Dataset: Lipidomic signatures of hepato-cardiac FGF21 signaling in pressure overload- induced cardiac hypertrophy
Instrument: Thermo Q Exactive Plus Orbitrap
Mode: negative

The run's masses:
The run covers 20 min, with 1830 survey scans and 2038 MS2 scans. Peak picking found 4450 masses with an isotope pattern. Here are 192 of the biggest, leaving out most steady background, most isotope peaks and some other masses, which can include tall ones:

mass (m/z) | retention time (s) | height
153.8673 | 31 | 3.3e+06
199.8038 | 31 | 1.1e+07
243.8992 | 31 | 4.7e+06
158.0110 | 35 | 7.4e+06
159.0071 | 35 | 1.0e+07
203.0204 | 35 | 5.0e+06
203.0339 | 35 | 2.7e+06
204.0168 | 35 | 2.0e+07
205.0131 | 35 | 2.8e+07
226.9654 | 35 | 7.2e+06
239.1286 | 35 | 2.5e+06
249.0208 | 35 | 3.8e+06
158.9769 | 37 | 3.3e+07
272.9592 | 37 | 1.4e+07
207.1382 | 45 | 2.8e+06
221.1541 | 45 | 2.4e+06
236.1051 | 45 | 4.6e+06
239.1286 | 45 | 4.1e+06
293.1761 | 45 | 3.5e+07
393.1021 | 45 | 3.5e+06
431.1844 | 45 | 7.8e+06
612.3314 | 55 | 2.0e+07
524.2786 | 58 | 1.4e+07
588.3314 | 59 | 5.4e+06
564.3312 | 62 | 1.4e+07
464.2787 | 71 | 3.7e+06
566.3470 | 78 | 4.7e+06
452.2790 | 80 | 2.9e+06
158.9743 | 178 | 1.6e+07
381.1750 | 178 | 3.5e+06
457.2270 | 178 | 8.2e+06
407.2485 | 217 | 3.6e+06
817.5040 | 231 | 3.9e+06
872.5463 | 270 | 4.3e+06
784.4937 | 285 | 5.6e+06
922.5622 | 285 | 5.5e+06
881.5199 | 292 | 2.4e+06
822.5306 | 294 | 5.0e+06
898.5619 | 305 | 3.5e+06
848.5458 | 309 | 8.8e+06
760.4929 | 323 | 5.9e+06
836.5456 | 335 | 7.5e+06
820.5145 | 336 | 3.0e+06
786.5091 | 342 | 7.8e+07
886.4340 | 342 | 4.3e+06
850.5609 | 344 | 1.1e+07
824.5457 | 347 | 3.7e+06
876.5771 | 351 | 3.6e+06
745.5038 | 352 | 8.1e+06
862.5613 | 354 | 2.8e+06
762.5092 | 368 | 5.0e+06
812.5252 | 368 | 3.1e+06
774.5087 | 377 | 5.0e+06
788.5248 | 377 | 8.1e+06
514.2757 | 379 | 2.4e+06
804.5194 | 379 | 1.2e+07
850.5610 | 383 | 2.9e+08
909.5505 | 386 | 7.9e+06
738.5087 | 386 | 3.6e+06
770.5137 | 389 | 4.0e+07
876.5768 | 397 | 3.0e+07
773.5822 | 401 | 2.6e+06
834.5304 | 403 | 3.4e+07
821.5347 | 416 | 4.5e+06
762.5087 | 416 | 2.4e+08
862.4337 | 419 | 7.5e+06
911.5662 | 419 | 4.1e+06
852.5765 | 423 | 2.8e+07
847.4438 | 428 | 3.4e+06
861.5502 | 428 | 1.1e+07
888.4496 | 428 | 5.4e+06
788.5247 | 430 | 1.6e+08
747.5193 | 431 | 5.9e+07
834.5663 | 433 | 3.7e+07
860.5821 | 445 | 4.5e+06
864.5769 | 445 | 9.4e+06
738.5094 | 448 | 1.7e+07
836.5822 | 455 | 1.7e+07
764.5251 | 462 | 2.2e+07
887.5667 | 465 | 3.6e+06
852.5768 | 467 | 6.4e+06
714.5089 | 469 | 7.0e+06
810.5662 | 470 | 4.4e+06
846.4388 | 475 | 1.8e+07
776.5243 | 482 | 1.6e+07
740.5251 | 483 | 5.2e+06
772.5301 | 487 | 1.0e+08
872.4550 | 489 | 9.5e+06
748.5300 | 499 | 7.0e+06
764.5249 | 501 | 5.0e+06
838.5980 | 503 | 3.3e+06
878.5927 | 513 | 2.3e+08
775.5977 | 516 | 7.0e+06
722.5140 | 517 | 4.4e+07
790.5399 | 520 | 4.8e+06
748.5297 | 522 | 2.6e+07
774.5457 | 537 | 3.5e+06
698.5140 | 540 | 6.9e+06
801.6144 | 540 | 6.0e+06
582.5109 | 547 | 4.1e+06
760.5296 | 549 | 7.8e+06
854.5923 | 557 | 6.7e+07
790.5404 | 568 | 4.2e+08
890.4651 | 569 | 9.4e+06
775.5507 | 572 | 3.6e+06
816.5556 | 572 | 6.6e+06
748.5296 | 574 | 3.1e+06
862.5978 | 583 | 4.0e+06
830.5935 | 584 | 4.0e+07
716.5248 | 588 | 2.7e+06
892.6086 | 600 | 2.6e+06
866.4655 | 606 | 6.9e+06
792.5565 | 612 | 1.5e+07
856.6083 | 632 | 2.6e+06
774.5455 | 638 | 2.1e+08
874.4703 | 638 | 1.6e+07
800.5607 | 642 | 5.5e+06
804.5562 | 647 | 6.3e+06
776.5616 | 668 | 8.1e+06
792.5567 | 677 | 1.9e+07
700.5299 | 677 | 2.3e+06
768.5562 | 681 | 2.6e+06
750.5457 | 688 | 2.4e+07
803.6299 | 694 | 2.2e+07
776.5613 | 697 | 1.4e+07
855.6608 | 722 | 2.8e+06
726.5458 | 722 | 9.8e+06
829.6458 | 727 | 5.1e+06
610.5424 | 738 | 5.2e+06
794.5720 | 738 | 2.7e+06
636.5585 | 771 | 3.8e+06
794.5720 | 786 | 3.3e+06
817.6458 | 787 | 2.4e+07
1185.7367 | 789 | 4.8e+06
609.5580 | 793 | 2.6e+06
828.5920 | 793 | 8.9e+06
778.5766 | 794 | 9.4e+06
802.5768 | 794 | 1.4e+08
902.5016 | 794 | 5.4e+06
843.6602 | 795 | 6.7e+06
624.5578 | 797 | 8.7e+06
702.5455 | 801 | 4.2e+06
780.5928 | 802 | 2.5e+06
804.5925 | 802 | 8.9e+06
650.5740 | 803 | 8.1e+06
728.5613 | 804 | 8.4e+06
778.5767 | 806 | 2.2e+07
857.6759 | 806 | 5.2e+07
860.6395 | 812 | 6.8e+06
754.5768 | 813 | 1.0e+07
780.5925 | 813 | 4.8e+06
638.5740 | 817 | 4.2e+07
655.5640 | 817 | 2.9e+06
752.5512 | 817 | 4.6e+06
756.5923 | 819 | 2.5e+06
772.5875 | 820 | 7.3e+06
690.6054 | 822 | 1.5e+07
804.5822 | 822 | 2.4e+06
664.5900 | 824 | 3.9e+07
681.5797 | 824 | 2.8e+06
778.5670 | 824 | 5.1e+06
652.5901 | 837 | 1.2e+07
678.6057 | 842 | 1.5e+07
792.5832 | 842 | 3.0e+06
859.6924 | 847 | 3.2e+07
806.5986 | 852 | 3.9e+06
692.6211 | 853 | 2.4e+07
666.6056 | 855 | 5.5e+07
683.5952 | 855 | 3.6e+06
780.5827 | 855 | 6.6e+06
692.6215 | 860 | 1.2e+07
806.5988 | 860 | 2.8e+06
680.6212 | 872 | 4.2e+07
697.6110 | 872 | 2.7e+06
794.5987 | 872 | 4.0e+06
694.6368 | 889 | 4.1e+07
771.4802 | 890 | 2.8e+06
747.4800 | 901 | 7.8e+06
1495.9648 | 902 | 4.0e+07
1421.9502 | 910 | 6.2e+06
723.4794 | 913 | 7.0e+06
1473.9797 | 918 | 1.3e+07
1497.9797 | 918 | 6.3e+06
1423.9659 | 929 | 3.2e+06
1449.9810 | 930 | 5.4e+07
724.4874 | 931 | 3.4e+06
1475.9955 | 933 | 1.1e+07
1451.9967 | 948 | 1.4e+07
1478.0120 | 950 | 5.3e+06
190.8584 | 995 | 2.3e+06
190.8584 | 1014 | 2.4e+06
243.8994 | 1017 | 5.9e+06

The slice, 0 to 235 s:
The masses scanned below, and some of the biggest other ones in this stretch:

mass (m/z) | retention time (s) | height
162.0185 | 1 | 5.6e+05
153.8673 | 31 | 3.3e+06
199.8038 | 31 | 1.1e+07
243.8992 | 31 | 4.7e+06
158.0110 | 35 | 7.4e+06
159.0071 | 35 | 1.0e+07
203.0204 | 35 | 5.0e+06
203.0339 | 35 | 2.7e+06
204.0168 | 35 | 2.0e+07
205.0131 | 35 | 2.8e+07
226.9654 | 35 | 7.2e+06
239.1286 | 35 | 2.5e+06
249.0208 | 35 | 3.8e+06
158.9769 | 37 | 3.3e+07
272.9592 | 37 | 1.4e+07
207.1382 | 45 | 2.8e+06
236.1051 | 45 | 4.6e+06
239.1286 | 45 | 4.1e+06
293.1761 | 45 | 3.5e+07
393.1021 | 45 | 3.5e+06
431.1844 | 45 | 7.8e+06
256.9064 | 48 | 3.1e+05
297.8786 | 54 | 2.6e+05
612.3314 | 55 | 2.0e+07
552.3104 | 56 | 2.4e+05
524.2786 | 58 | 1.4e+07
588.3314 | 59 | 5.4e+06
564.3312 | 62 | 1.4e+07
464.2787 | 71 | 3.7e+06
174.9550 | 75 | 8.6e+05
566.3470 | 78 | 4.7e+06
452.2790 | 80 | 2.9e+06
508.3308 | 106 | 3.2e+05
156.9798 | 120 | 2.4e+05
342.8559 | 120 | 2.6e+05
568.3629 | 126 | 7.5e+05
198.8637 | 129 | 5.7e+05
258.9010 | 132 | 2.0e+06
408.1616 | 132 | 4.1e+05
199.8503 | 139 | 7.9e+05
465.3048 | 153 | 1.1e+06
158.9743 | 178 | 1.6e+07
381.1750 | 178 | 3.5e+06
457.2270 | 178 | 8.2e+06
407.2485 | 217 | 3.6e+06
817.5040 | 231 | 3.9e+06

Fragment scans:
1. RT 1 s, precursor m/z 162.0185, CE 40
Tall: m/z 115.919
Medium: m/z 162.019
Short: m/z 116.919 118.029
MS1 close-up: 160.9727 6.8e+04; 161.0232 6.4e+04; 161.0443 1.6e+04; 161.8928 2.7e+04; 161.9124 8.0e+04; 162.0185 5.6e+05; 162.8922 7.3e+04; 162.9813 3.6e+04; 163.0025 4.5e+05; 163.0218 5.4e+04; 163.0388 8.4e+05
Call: Likely inorganic or metal-containing ion.

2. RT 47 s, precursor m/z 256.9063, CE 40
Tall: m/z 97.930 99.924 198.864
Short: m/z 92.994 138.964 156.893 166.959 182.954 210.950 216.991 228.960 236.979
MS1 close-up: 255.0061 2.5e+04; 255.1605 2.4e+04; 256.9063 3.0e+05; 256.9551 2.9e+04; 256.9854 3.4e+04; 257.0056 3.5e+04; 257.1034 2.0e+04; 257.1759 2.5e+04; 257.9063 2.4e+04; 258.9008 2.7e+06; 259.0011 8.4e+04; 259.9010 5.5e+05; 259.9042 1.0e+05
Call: Likely inorganic or metal-containing ion.

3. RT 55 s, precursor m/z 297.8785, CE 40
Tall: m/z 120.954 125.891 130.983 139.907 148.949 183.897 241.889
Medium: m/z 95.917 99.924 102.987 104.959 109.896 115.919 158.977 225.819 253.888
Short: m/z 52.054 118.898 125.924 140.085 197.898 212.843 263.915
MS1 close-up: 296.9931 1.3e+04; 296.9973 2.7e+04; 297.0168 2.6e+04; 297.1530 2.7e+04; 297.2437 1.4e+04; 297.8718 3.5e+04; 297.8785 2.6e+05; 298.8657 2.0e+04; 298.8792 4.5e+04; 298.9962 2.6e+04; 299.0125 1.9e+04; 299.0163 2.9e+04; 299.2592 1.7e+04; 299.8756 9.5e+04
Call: Likely inorganic or metal-containing ion.

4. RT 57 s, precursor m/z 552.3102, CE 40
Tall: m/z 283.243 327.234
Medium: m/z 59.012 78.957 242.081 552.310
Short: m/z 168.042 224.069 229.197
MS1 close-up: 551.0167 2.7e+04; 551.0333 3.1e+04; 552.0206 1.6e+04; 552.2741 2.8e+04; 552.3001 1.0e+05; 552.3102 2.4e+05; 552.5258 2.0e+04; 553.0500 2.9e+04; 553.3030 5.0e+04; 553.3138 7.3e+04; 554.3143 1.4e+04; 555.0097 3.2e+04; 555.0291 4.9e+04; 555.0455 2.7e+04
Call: Likely formula C29H48NO7P ([M-H]-, ion C29H47NO7P-).
Ranked candidates for C29H48NO7P [M-H]-: CCC=CCC=CCC=CCC=CCC=CCC=CCCC(=O)OCC(O)COP(=O)(O)OCCN(C)C (in silico) 0.13 | not listed 0.87
Fragment ions: 552.310 = C29H47NO7P- precursor | 283.243 = C21H31- | 242.081 = C7H17NO6P- | 229.197 = C17H25- | 224.069 = C7H15NO5P- | 168.042 = C4H11NO4P-

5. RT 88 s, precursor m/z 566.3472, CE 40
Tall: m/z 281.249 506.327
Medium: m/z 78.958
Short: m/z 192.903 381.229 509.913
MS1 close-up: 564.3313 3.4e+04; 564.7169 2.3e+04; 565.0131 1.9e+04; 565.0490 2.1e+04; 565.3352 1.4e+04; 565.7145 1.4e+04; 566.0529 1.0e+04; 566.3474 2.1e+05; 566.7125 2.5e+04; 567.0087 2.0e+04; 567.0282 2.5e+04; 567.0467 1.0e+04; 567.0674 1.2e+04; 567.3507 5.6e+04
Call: Fragments are those of a lysophosphatidylcholine. Mass fits LPC 18:1, C26H52NO7P, as [M+HCOO]-. The chain is known only by its carbons and double bonds.
Fragment ions: 281.249 = C18H33O2-

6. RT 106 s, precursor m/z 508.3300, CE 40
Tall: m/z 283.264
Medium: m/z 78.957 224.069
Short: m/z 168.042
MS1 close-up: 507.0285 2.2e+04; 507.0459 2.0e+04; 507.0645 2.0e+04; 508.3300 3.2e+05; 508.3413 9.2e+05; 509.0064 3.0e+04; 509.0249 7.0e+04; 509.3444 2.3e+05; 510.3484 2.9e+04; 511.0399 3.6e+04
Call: Ranked ion formulas (unconfirmed): C28H46NO7- 0.09. The spectrum may be mixed.

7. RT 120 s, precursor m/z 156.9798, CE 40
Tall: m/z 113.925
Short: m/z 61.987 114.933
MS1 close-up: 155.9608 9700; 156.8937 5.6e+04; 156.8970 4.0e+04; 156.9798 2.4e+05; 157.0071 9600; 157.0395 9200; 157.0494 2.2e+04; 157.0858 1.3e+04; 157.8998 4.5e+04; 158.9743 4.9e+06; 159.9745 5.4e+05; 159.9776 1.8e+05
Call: Likely inorganic or metal-containing ion. This scan alone may not settle the call.

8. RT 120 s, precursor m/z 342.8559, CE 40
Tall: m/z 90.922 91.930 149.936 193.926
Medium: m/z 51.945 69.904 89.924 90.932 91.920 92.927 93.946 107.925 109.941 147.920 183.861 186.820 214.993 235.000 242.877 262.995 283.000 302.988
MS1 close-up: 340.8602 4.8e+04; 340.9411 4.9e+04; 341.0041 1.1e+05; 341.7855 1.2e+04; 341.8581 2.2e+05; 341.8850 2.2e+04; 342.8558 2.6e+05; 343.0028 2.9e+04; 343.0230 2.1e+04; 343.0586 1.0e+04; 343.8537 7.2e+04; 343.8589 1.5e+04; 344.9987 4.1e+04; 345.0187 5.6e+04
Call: Likely inorganic or metal-containing ion.

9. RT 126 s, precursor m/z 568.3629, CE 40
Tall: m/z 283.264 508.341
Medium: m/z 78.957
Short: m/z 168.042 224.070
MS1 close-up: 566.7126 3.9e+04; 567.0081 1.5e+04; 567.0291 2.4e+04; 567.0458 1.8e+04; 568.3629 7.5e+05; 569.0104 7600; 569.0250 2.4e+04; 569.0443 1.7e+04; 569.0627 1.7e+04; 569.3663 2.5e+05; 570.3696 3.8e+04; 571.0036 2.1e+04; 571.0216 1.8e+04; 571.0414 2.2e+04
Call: Lipid: LPC 18:0 (C26H54NO7P, [M+HCOO]-).
Fragment ions: 508.341 = C25H51NO7P- loss of C2H4O2 | 283.264 = C18H35O2- | 224.070 = C7H15NO5P-

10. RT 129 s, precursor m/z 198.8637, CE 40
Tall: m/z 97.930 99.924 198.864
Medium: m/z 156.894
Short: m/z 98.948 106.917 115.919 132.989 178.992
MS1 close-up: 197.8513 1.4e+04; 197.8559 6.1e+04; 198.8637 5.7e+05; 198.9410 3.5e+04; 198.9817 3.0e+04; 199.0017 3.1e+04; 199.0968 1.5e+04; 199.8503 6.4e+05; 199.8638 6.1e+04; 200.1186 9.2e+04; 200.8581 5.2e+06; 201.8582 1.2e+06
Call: Likely inorganic or metal-containing ion.

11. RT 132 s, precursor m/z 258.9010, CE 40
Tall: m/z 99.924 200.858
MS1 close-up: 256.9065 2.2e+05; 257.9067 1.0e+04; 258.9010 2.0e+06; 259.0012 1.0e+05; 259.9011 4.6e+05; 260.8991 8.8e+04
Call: Likely inorganic or metal-containing ion.

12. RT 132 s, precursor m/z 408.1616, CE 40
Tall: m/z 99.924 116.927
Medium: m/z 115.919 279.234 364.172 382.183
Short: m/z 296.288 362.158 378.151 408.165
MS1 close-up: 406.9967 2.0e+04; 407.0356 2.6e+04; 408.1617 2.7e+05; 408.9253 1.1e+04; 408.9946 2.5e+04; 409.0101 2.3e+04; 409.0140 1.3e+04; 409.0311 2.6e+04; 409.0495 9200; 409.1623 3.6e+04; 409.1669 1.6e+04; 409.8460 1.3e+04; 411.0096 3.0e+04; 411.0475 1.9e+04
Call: Likely iron adduct ion: FeC17H35NO4Cl-.

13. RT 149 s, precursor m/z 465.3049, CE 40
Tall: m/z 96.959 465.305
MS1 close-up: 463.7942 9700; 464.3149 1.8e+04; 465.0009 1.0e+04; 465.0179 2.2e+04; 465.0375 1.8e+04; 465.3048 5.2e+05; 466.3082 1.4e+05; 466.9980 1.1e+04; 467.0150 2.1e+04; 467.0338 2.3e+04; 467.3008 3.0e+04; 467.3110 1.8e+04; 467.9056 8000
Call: The ion is C27H45O4S-. This scan alone may not settle the call.

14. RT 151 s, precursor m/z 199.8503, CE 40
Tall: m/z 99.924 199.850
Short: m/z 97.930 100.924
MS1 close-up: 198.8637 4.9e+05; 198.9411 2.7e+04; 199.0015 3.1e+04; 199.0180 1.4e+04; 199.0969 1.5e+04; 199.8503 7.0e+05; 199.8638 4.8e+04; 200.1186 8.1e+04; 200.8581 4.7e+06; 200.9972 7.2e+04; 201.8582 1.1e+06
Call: Likely inorganic or metal-containing ion.

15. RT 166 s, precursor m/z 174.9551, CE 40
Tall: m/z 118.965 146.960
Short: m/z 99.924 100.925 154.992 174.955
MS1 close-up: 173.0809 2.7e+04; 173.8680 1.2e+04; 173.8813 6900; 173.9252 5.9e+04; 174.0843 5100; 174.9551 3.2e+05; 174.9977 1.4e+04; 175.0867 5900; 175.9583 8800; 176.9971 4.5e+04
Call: Likely calcium adduct ion: CaC3H3O6-.

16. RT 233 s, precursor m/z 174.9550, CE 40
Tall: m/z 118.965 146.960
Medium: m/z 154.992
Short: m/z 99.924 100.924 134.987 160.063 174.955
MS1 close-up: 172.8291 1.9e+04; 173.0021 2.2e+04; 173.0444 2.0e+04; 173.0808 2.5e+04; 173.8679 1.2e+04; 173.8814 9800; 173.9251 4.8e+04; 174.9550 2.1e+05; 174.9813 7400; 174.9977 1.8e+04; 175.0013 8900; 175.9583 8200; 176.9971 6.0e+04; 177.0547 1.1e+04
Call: Likely inorganic or metal-containing ion.

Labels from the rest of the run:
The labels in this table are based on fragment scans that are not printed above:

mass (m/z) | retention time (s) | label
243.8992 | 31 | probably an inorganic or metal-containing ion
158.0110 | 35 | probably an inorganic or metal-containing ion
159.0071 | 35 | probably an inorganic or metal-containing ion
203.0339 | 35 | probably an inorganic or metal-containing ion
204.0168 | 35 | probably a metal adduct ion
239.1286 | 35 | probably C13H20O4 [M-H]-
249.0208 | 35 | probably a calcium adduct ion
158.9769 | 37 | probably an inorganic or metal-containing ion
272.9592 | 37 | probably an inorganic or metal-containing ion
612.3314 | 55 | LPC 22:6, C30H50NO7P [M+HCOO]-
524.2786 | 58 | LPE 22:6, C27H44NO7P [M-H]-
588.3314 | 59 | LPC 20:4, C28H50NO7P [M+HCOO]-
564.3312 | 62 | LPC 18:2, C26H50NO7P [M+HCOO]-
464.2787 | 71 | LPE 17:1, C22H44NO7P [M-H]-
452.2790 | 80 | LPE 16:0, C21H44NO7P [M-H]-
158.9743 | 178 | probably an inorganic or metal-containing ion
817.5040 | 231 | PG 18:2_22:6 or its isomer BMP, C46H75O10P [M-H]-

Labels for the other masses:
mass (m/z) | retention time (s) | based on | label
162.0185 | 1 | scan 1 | probably an inorganic or metal-containing ion
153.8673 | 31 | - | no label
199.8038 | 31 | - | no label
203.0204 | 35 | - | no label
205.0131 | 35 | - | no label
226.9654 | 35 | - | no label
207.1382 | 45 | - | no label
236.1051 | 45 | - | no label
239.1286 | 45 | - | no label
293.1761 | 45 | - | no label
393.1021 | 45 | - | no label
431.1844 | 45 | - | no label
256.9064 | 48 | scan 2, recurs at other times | probably an inorganic or metal-containing ion (perhaps background, or a peak's tail)
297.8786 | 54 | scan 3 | probably an inorganic or metal-containing ion
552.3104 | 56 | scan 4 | probably C29H48NO7P [M-H]-
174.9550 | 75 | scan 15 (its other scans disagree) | probably a calcium adduct ion
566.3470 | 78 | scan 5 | LPC 18:1, C26H52NO7P [M+HCOO]-
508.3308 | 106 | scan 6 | no label
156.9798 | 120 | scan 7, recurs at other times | probably an inorganic or metal-containing ion (perhaps background, or a peak's tail)
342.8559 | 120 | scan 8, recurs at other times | probably an inorganic or metal-containing ion (perhaps background, or a peak's tail)
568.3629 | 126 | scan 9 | LPC 18:0, C26H54NO7P [M+HCOO]-
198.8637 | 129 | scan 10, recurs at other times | probably an inorganic or metal-containing ion (perhaps background, or a peak's tail)
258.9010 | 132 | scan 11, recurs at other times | probably an inorganic or metal-containing ion (perhaps background, or a peak's tail)
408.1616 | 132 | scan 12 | probably an iron adduct ion
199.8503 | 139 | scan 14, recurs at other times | probably an inorganic or metal-containing ion (perhaps background, or a peak's tail)
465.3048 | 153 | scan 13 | probably C27H45O4S-
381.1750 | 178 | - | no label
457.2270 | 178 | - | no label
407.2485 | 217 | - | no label